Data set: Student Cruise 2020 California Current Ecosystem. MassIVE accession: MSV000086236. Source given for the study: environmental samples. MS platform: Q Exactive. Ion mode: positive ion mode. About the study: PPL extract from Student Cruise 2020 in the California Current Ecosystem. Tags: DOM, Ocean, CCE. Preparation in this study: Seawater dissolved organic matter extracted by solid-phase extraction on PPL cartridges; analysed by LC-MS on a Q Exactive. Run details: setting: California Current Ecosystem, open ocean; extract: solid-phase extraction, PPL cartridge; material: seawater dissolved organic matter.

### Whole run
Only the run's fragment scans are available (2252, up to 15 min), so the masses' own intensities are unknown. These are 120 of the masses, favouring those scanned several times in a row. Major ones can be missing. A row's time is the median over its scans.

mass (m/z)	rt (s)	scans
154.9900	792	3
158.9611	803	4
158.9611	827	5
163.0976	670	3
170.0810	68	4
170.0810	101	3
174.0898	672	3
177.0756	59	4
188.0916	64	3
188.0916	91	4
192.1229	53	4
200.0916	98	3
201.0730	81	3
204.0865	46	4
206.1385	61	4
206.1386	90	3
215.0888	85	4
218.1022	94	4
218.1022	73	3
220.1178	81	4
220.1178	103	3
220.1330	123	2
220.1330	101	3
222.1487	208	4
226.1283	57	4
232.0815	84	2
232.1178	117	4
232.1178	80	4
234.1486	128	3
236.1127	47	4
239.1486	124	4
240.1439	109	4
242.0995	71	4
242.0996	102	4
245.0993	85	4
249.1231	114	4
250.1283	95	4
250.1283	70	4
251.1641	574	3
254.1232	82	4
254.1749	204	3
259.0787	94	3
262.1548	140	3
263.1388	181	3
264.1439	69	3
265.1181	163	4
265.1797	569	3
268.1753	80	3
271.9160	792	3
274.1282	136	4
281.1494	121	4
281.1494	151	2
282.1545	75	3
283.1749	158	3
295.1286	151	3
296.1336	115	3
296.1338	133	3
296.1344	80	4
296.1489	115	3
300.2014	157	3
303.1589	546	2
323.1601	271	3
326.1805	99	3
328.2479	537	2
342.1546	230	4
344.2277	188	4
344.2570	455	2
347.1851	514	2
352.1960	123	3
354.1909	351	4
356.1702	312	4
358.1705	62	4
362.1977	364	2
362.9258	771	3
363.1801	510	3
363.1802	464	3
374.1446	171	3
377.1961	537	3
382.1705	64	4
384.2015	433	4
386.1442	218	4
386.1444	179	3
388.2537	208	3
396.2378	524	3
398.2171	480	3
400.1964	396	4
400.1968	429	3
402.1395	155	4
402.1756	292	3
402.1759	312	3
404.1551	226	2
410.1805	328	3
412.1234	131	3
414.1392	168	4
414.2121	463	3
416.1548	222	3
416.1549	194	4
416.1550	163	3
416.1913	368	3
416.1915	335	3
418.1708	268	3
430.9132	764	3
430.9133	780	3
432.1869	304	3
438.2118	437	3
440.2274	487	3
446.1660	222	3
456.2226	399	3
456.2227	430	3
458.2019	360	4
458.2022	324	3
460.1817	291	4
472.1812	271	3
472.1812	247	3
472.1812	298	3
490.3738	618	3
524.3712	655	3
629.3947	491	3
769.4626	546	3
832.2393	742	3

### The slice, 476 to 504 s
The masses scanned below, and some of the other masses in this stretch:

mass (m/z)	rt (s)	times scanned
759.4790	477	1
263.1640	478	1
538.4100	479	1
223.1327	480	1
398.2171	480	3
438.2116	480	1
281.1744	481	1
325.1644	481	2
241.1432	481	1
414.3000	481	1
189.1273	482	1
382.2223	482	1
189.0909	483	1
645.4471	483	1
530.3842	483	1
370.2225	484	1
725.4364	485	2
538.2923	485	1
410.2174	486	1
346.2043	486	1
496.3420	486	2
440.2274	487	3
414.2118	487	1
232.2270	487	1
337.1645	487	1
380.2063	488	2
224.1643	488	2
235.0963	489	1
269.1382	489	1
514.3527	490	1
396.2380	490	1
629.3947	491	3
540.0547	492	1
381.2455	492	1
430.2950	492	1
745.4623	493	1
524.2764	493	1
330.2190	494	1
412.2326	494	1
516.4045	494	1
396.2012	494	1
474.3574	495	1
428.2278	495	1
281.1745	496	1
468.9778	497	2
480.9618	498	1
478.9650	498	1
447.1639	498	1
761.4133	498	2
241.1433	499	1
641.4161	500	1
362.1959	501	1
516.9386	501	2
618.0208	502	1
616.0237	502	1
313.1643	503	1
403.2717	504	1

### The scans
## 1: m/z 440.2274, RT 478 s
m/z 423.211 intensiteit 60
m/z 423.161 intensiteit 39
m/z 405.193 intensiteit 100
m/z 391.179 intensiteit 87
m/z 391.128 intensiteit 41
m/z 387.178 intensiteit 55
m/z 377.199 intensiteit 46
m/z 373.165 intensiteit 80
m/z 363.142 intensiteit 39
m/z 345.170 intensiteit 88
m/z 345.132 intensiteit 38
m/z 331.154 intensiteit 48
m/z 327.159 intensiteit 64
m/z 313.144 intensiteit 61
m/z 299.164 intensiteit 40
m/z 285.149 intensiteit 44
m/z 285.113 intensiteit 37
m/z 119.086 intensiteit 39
Likely formula C22H30O8 ([M+NH4]+, ion C22H34NO8+).

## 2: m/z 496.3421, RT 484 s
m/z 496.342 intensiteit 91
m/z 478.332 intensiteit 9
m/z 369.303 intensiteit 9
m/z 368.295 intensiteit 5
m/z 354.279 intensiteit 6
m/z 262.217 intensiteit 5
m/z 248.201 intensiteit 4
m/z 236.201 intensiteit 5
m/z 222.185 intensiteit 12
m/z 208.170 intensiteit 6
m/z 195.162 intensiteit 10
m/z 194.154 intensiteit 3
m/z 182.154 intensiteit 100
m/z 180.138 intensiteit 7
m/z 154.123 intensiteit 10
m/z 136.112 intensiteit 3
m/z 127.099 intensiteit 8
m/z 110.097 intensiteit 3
Ion formula C31H46NO4+; adduct and structure open. Estimated probability 0.91.
Fragment ions:
  m/z 154.123 C9H16NO+
  m/z 180.138 C11H18NO+
  m/z 182.154 C11H20NO+
  m/z 208.170 C13H22NO+
  m/z 222.185 C14H24NO+
  m/z 236.201 C15H26NO+
  m/z 262.217 C17H28NO+
  m/z 354.279 C24H36NO+
  m/z 368.295 C25H38NO+
  m/z 478.332 C31H44NO3+ (H2O lost)
  m/z 496.342 C31H46NO4+ precursor

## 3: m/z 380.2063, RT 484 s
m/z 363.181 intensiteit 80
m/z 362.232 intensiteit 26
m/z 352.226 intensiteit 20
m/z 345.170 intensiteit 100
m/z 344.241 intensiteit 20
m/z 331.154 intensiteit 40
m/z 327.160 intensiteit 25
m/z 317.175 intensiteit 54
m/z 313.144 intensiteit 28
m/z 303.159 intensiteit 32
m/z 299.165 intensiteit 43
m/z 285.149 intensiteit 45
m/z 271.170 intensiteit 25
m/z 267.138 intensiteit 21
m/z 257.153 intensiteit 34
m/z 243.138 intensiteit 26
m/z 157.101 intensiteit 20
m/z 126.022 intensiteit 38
Likely formula C20H26O6 ([M+NH4]+, ion C20H30NO6+). Estimated probability 0.97.
Fragment ions:
  m/z 157.101 C12H13+
  m/z 243.138 C16H19O2+
  m/z 257.153 C17H21O2+
  m/z 267.138 C18H19O2+
  m/z 271.170 C18H23O2+
  m/z 285.149 C18H21O3+
  m/z 299.165 C19H23O3+
  m/z 303.159 C18H23O4+ (C2H7NO2 lost)
  m/z 313.144 C19H21O4+
  m/z 317.175 C19H25O4+ (CH5NO2 lost)
  m/z 327.160 C20H23O4+ (2 H2O + NH3 lost)
  m/z 331.154 C19H23O5+
  m/z 345.170 C20H25O5+ (H2O + NH3 lost)
  m/z 363.181 C20H27O6+ (NH3 lost)

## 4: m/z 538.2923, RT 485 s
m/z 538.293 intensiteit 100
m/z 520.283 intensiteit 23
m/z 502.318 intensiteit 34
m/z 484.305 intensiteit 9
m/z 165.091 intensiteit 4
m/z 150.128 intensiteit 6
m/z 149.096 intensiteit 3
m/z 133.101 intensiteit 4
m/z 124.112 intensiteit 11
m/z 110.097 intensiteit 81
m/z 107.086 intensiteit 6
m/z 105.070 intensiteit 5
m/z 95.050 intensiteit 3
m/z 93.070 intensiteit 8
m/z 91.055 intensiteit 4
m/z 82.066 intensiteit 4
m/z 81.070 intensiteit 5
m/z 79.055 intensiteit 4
Mass differences fit H2O to 520.283, HCl to 502.318. Fragments with one fitting formula: 150.128 C10H16N+, 124.112 C8H14N+, 110.097 C7H12N+, 107.086 C8H11+, 105.070 C8H9+, 93.070 C7H9+, 82.066 C5H8N+, 81.070 C6H9+.

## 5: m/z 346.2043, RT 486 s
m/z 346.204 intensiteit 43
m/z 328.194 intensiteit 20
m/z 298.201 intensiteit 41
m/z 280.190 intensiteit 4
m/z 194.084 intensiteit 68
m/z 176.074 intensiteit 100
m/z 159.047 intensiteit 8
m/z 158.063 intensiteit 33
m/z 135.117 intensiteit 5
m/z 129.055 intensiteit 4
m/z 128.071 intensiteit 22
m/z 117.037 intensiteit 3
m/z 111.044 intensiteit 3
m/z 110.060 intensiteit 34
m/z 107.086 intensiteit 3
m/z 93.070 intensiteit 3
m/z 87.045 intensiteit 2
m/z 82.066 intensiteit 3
Ion formula probably C17H32NO4S+. Estimated probability 0.87.
Fragment ions:
  m/z 110.060 C6H8NO+
  m/z 128.071 C6H10NO2+
  m/z 135.117 C10H15+
  m/z 158.063 C7H12NOS+
  m/z 159.047 C7H11O2S+
  m/z 176.074 C7H14NO2S+
  m/z 194.084 C7H16NO3S+
  m/z 346.204 C17H32NO4S+ precursor

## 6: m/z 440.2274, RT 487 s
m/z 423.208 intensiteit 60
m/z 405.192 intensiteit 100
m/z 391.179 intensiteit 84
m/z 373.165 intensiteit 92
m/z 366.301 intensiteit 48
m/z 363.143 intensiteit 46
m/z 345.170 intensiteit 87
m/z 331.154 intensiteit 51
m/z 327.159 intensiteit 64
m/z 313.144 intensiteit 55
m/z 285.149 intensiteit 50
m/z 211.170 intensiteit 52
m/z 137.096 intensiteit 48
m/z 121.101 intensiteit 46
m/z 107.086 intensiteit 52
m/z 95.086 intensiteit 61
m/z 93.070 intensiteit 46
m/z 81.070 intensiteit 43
Likely formula C22H30O8 ([M+NH4]+, ion C22H34NO8+). Estimated probability 0.96.
Fragment ions:
  m/z 81.070 C6H9+
  m/z 93.070 C7H9+
  m/z 95.086 C7H11+
  m/z 107.086 C8H11+
  m/z 121.101 C9H13+
  m/z 137.096 C9H13O+
  m/z 211.170 C13H23O2+
  m/z 313.144 C19H21O4+
  m/z 327.159 C20H23O4+
  m/z 331.154 C19H23O5+
  m/z 345.170 C20H25O5+
  m/z 373.165 C21H25O6+
  m/z 405.192 C22H29O7+ (H2O + NH3 lost)

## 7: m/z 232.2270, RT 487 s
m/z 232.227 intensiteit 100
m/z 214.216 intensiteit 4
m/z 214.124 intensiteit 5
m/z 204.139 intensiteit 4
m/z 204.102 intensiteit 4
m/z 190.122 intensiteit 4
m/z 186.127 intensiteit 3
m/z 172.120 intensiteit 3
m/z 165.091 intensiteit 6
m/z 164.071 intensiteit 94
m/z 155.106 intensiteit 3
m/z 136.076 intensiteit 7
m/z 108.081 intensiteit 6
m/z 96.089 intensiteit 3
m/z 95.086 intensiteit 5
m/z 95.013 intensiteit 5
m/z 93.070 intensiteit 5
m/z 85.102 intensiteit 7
Ion formula probably C13H30NO2+.

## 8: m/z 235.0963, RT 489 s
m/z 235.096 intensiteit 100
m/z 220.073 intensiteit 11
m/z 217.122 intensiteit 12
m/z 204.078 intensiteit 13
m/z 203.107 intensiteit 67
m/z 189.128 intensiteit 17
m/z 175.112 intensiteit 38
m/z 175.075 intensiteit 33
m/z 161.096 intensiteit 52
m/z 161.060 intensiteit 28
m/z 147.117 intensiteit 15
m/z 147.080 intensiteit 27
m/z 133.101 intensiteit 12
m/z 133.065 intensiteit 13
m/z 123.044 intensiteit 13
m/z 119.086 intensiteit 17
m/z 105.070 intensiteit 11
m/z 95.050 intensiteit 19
Ion formula C13H15O4+; adduct and structure open. Estimated probability 1.00.
Fragment ions:
  m/z 95.050 C6H7O+
  m/z 105.070 C8H9+
  m/z 119.086 C9H11+
  m/z 123.044 C7H7O2+
  m/z 133.065 C9H9O+
  m/z 133.101 C10H13+
  m/z 147.080 C10H11O+ (C3H4O3 lost)
  m/z 147.117 C11H15+ (C2O4 lost)
  m/z 161.060 C10H9O2+ (C3H6O2 lost)
  m/z 161.096 C11H13O+ (C2H2O3 lost)
  m/z 175.075 C11H11O2+ (C2H4O2 lost)
  m/z 204.078 C12H12O3+•
  m/z 220.073 C12H12O4+•
  m/z 235.096 C13H15O4+ precursor

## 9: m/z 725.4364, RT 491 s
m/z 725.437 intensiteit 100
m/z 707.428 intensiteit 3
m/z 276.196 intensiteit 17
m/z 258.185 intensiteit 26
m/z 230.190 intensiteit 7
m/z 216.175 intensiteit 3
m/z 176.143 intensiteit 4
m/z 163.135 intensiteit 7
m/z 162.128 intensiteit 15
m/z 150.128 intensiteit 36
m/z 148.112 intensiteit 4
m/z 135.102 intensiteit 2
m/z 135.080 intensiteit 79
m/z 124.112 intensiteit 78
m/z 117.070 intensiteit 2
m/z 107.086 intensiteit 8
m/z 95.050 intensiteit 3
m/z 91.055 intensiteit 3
Fragments with one fitting formula: 150.128 C10H16N+, 148.112 C10H14N+, 135.080 C9H11O+, 124.112 C8H14N+, 107.086 C8H11+.

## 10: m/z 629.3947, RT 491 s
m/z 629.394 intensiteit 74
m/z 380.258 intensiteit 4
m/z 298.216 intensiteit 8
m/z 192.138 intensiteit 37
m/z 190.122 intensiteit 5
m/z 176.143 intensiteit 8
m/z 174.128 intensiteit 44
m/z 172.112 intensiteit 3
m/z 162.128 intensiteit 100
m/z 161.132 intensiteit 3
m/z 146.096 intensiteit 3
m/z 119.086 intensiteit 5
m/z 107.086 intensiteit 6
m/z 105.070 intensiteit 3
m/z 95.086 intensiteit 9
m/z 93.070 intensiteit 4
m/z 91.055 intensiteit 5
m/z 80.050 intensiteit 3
Fragments with one fitting formula: 107.086 C8H11+, 95.086 C7H11+.

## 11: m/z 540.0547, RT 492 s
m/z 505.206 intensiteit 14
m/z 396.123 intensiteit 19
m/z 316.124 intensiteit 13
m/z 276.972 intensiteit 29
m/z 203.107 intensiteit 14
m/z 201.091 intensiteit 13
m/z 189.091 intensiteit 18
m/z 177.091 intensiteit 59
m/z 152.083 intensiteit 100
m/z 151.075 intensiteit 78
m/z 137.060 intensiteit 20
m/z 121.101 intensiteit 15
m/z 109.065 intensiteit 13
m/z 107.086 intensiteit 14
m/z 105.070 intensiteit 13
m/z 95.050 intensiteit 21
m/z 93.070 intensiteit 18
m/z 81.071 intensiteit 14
Fragments with one fitting formula: 121.101 C9H13+, 109.065 C7H9O+, 107.086 C8H11+, 105.070 C8H9+, 95.050 C6H7O+, 93.070 C7H9+, 81.071 C6H9+.

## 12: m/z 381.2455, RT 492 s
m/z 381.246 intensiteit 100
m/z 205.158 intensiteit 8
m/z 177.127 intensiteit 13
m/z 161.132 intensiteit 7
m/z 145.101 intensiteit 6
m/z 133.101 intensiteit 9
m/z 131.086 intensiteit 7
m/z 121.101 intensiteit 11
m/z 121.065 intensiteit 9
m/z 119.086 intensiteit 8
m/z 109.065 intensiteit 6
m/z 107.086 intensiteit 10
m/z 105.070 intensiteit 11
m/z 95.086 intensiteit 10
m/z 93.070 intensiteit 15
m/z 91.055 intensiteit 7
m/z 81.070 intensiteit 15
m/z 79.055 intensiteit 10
Tentative formulas, best first: C22H37O3S+ 0.51. If C22H37O3S+: assigned product ions: 205.158 C14H21O+, 177.127 C12H17O+, 161.132 C12H17+, 145.101 C11H13+, 133.101 C10H13+, 131.086 C10H11+, 121.101 C9H13+, 121.065 C8H9O+, 119.086 C9H11+, 109.065 C7H9O+, 107.086 C8H11+, 105.070 C8H9+, 95.086 C7H11+, 93.070 C7H9+, 91.055 C7H7+, 81.070 C6H9+, 79.055 C6H7+.

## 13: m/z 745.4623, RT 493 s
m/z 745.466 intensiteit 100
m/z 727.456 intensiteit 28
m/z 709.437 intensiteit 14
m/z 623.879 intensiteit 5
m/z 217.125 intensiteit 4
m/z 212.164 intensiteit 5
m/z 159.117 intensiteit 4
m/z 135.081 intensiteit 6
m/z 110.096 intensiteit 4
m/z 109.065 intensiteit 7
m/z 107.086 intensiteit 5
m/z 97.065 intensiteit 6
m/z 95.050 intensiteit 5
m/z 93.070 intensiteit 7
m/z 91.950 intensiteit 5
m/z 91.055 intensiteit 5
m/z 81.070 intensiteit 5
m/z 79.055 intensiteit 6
Ion formula probably C41H65N2O10+. Estimated probability 0.57.
Chance of each structure for C41H61NO10 [M+NH4]+:
  C=C1CC2CCC34CC5(C)OC6C(O3)C3OC(CCC3OC6C5O4)CC(=O)CC3C(CC4OC(CCC1O2)CC(C)C4=C)OC(CC(O)CN)C3C 0.29
  C=C1CC2CCC34CC5OC6C(OC7CCC(CC(=O)CC8C(CC9OC(CCC1O2)CC(C)C9=C)OC(CC(O)CN)C8C)OC7C6O3)C5CO4 0.05
  C=C1CC2CCC34CC5OC6C(OC7CCC(CC(=O)CC8C(CC9OC(CCC1O2)CC(C)C9=C)CC(CC(O)CN)C8OC)OC7C6O3)C5O4 0.05
  other 0.61
Fragment ions:
  m/z 79.055 C6H7+
  m/z 81.070 C6H9+
  m/z 91.055 C7H7+
  m/z 93.070 C7H9+
  m/z 95.050 C6H7O+
  m/z 97.065 C6H9O+
  m/z 107.086 C8H11+
  m/z 109.065 C7H9O+
  m/z 110.096 C7H12N+
  m/z 135.081 C9H11O+
  m/z 159.117 C12H15+
  m/z 727.456 C41H63N2O9+ (H2O lost)
  m/z 745.466 C41H65N2O10+ precursor

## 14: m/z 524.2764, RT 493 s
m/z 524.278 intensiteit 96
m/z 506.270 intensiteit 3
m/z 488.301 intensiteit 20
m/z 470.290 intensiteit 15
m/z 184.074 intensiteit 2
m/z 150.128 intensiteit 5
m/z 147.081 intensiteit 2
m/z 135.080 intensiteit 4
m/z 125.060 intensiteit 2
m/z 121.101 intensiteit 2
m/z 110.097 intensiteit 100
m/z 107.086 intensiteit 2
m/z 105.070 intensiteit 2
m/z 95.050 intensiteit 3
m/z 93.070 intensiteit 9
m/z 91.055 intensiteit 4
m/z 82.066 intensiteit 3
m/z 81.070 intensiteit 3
Mass differences fit HCl to 488.301. Fragments with one fitting formula: 110.097 C7H12N+, 93.070 C7H9+.

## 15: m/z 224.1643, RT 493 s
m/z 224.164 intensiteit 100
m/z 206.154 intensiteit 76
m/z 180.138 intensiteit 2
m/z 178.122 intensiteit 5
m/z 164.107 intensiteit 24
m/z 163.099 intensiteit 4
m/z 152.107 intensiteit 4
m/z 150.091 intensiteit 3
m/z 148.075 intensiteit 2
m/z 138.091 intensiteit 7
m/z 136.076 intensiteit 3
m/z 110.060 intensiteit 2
Likely formula C13H21NO2 ([M+H]+, ion C13H22NO2+). Estimated probability 0.85.
Fragment ions:
  m/z 136.076 C8H10NO+ (C5H12O lost)
  m/z 138.091 C8H12NO+ (C5H10O lost)
  m/z 152.107 C9H14NO+ (C4H8O lost)
  m/z 164.107 C10H14NO+ (C3H8O lost)
  m/z 178.122 C11H16NO+ (C2H6O lost)
  m/z 206.154 C13H20NO+ (H2O lost)
  m/z 224.164 C13H22NO2+ precursor

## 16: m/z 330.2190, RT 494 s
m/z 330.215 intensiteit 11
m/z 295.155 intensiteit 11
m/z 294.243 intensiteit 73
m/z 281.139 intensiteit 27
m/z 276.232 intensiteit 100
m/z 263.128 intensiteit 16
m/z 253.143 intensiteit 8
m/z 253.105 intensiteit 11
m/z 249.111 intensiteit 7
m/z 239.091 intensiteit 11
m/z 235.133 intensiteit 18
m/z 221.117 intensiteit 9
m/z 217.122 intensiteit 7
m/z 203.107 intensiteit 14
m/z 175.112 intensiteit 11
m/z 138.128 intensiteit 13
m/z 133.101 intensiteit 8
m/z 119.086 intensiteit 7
Mass differences fit HCl to 294.243. Fragments with one fitting formula: 138.128 C9H16N+, 133.101 C10H13+, 119.086 C9H11+.

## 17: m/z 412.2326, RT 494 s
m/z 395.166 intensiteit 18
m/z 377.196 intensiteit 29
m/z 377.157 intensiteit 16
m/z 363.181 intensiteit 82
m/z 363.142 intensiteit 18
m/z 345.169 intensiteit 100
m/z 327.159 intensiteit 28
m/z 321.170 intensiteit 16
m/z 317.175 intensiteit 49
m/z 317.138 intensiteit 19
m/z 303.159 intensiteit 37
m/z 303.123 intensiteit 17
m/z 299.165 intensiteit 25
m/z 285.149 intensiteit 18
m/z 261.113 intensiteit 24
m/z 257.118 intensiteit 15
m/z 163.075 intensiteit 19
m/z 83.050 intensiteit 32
Likely formula C21H30O7 ([M+NH4]+, ion C21H34NO7+). Estimated probability 0.94.
Fragment ions:
  m/z 83.050 C5H7O+
  m/z 163.075 C10H11O2+
  m/z 285.149 C18H21O3+
  m/z 299.165 C19H23O3+
  m/z 303.159 C18H23O4+
  m/z 317.175 C19H25O4+
  m/z 321.170 C18H25O5+ (C3H9NO2 lost)
  m/z 363.181 C20H27O6+
  m/z 377.196 C21H29O6+ (H2O + NH3 lost)

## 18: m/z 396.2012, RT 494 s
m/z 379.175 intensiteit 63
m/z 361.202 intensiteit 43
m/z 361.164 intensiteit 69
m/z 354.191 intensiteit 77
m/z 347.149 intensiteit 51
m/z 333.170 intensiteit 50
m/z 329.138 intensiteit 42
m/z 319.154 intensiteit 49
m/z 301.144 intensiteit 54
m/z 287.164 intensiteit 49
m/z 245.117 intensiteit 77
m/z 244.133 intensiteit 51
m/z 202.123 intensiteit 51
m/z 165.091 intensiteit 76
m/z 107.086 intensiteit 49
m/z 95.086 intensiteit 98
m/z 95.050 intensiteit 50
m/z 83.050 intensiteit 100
Ion formula C20H30NO7+; adduct and structure open. Estimated probability 0.91.
Fragment ions:
  m/z 83.050 C5H7O+
  m/z 95.050 C6H7O+
  m/z 95.086 C7H11+
  m/z 107.086 C8H11+
  m/z 165.091 C10H13O2+
  m/z 202.123 C13H16NO+
  m/z 245.117 C15H17O3+
  m/z 287.164 C18H23O3+
  m/z 301.144 C18H21O4+
  m/z 319.154 C18H23O5+ (C2H7NO2 lost)
  m/z 329.138 C19H21O5+
  m/z 333.170 C19H25O5+ (CH5NO2 lost)
  m/z 347.149 C19H23O6+
  m/z 354.191 C18H28NO6+ (C2H2O lost)

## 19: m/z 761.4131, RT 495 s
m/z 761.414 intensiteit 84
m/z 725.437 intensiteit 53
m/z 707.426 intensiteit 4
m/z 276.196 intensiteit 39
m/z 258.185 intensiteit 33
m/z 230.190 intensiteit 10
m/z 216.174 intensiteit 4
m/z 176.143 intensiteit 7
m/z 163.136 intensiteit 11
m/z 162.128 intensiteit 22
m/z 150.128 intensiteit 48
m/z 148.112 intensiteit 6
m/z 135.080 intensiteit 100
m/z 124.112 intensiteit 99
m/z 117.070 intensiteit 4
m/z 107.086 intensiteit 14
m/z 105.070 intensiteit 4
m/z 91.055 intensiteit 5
Fragments with one fitting formula: 162.128 C11H16N+, 150.128 C10H16N+, 135.080 C9H11O+, 124.112 C8H14N+, 107.086 C8H11+, 91.055 C7H7+.

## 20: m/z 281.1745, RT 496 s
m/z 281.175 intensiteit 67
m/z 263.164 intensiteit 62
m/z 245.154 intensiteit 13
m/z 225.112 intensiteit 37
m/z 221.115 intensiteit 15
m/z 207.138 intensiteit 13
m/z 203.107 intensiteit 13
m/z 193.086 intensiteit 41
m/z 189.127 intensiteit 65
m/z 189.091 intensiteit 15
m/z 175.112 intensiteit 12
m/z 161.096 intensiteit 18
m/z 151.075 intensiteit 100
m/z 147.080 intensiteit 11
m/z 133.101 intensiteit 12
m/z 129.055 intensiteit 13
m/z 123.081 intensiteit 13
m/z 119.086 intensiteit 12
Likely formula C16H24O4 ([M+H]+, ion C16H25O4+). Estimated probability 0.91.
Fragment ions:
  m/z 119.086 C9H11+
  m/z 123.081 C8H11O+
  m/z 129.055 C6H9O3+
  m/z 133.101 C10H13+
  m/z 147.080 C10H11O+
  m/z 151.075 C9H11O2+
  m/z 161.096 C11H13O+
  m/z 175.112 C12H15O+
  m/z 189.127 C13H17O+ (C3H8O3 lost)
  m/z 193.086 C11H13O3+ (C5H12O lost)
  m/z 203.107 C13H15O2+
  m/z 207.138 C13H19O2+ (C3H6O2 lost)
  m/z 245.154 C16H21O2+ (2 H2O lost)
  m/z 263.164 C16H23O3+ (H2O lost)
  m/z 281.175 C16H25O4+ precursor

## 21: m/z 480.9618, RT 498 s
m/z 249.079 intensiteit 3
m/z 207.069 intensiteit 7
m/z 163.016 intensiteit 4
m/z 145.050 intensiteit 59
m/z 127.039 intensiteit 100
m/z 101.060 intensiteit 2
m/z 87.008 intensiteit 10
Fragments with one fitting formula: 127.039 C6H7O3+, 87.008 C3H3O3+.

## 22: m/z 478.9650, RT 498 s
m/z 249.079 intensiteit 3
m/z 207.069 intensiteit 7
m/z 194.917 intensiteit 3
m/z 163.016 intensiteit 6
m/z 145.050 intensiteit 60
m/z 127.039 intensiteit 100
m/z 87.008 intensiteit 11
Fragments with one fitting formula: 127.039 C6H7O3+, 87.008 C3H3O3+.

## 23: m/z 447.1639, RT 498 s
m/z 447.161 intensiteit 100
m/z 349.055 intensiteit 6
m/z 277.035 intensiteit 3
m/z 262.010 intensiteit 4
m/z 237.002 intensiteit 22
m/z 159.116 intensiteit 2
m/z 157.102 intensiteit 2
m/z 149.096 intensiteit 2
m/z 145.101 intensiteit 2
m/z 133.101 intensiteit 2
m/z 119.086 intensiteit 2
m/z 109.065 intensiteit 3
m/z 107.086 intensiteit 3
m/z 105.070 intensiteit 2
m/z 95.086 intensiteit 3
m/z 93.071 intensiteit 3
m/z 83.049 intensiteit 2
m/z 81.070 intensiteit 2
Fragments with one fitting formula: 157.102 C12H13+, 119.086 C9H11+, 109.065 C7H9O+, 107.086 C8H11+, 105.070 C8H9+, 95.086 C7H11+, 93.071 C7H9+, 83.049 C5H7O+, 81.070 C6H9+. Tentative formulas, best first: C23H32BrN2O2+ 0.14.

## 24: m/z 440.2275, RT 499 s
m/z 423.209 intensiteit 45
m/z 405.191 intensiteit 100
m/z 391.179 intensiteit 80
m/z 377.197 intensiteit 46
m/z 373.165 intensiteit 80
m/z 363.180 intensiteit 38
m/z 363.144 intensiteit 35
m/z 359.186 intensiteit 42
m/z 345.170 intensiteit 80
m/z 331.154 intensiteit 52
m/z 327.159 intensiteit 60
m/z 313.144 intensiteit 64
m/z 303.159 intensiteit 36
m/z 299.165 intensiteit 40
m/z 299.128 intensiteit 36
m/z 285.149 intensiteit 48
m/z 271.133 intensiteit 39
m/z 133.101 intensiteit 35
Likely formula C22H30O8 ([M+NH4]+, ion C22H34NO8+). Estimated probability 0.94.
Fragment ions:
  m/z 133.101 C10H13+
  m/z 299.165 C19H23O3+
  m/z 303.159 C18H23O4+
  m/z 313.144 C19H21O4+
  m/z 327.159 C20H23O4+
  m/z 331.154 C19H23O5+
  m/z 345.170 C20H25O5+
  m/z 359.186 C21H27O5+
  m/z 363.144 C19H23O7+
  m/z 363.180 C20H27O6+ (C2H7NO2 lost)
  m/z 373.165 C21H25O6+
  m/z 377.197 C21H29O6+ (CH5NO2 lost)
  m/z 405.191 C22H29O7+ (H2O + NH3 lost)

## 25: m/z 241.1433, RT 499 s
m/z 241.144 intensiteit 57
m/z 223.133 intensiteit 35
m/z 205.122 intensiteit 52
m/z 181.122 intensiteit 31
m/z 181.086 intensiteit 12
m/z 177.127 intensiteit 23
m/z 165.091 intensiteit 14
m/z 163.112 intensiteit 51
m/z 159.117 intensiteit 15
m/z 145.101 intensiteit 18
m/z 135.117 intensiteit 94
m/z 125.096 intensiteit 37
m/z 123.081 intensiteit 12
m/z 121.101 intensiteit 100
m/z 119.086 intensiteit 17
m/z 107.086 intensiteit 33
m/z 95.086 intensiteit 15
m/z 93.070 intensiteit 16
Likely formula C13H20O4 ([M+H]+, ion C13H21O4+). Estimated probability 0.96.
Fragment ions:
  m/z 93.070 C7H9+
  m/z 95.086 C7H11+
  m/z 107.086 C8H11+
  m/z 119.086 C9H11+
  m/z 121.101 C9H13+
  m/z 123.081 C8H11O+
  m/z 125.096 C8H13O+
  m/z 135.117 C10H15+
  m/z 145.101 C11H13+
  m/z 159.117 C12H15+
  m/z 163.112 C11H15O+ (C2H6O3 lost)
  m/z 165.091 C10H13O2+ (C3H8O2 lost)
  m/z 177.127 C12H17O+ (CH2O2 + H2O lost)
  m/z 181.086 C10H13O3+ (C3H8O lost)
  m/z 181.122 C11H17O2+ (C2H4O2 lost)
  m/z 205.122 C13H17O2+ (2 H2O lost)
  m/z 223.133 C13H19O3+ (H2O lost)
  m/z 241.144 C13H21O4+ precursor

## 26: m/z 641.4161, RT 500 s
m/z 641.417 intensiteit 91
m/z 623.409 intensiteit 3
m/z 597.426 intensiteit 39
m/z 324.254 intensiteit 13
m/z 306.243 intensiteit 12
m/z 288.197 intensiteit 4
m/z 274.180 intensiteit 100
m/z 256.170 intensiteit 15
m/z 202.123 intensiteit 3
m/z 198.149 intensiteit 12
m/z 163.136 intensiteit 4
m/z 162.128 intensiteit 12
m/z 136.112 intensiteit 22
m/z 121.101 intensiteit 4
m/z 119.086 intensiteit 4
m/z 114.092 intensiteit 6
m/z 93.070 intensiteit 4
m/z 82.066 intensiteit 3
Ion formula probably C37H57N2O7+. Estimated probability 0.88.
Fragment ions:
  m/z 93.070 C7H9+
  m/z 114.092 C6H12NO+
  m/z 121.101 C9H13+
  m/z 136.112 C9H14N+
  m/z 162.128 C11H16N+
  m/z 198.149 C11H20NO2+
  m/z 256.170 C17H22NO+
  m/z 274.180 C17H24NO2+
  m/z 306.243 C19H32NO2+
  m/z 324.254 C19H34NO3+
  m/z 597.426 C36H57N2O5+ (CO2 lost)
  m/z 641.417 C37H57N2O7+ precursor

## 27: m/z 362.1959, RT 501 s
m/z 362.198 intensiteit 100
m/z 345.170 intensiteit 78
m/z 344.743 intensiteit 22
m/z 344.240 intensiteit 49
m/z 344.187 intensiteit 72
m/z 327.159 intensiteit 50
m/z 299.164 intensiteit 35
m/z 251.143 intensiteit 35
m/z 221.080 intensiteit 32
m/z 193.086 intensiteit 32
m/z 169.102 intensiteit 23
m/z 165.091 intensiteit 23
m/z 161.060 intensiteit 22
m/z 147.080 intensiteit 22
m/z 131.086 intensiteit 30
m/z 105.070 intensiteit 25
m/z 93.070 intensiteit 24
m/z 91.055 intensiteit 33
Ion formula C20H28NO5+; adduct and structure open. Estimated probability 1.00.
Fragment ions:
  m/z 91.055 C7H7+
  m/z 93.070 C7H9+
  m/z 105.070 C8H9+
  m/z 131.086 C10H11+
  m/z 147.080 C10H11O+
  m/z 161.060 C10H9O2+
  m/z 165.091 C10H13O2+
  m/z 169.102 C13H13+
  m/z 193.086 C11H13O3+
  m/z 251.143 C18H19O+
  m/z 299.164 C19H23O3+ (CH5NO2 lost)
  m/z 327.159 C20H23O4+ (H2O + NH3 lost)
  m/z 344.187 C20H26NO4+ (H2O lost)
  m/z 345.170 C20H25O5+ (NH3 lost)
  m/z 362.198 C20H28NO5+ precursor

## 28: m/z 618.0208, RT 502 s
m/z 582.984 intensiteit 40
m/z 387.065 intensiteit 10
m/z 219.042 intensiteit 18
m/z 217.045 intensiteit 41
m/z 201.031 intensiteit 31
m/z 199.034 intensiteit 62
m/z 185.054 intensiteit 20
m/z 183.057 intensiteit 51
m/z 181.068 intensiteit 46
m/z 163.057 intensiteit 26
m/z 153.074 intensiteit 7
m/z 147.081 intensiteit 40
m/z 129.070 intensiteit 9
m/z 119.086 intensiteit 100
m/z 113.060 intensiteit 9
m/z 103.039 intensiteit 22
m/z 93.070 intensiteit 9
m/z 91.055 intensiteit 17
Fragments with one fitting formula: 147.081 C10H11O+, 129.070 C10H9+, 119.086 C9H11+, 113.060 C6H9O2+, 103.039 C4H7O3+, 93.070 C7H9+, 91.055 C7H7+.

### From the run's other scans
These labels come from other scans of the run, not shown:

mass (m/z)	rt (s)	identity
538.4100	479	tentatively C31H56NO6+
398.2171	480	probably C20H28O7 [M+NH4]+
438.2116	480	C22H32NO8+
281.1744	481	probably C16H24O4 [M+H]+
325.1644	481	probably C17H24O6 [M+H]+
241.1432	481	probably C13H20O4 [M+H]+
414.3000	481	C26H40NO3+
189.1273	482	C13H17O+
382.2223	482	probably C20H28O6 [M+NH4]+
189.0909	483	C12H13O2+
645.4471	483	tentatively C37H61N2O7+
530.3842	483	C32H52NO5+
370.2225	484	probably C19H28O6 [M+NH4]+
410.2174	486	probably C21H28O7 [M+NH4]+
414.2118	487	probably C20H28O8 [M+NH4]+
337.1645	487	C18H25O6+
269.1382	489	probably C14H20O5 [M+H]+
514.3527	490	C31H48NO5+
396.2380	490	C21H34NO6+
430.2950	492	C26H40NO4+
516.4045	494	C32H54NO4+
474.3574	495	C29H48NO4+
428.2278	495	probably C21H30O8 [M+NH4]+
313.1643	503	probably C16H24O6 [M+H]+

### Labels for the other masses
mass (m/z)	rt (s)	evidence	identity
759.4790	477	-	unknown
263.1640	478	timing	probably [M+H-H2O]+ of the molecule that gives 281.1744 (C16H24O4)
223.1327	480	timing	probably [M+H-H2O]+ of the molecule that gives 241.1432 (C13H20O4)
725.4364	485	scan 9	unknown
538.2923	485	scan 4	unknown
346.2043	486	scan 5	tentatively C17H32NO4S+
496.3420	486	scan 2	C31H46NO4+
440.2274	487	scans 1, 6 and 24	probably C22H30O8 [M+NH4]+
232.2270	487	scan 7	tentatively C13H30NO2+
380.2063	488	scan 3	probably C20H26O6 [M+NH4]+
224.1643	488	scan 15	probably C13H21NO2 [M+H]+
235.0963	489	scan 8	C13H15O4+
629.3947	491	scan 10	unknown
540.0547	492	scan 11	unknown
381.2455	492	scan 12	unknown
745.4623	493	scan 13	tentatively C41H65N2O10+
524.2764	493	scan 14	unknown
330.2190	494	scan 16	unknown
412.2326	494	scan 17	probably C21H30O7 [M+NH4]+
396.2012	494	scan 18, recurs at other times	C20H30NO7+ (perhaps background, or a peak's tail)
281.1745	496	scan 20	probably C16H24O4 [M+H]+
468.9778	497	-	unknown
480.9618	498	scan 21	unknown
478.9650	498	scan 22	unknown
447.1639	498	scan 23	unknown
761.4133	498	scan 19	unknown
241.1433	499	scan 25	probably C13H20O4 [M+H]+
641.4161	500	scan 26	tentatively C37H57N2O7+
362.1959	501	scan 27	C20H28NO5+
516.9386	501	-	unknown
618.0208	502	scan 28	unknown
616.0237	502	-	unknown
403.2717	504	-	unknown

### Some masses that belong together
- At 481 s, 2 masses probably come from one molecule, C16H24O4: 281.1744 [M+H]+ and 263.1640 [M+H-H2O]+.
- At 481 s, 2 masses probably come from one molecule, C13H20O4: 241.1432 [M+H]+ and 223.1327 [M+H-H2O]+.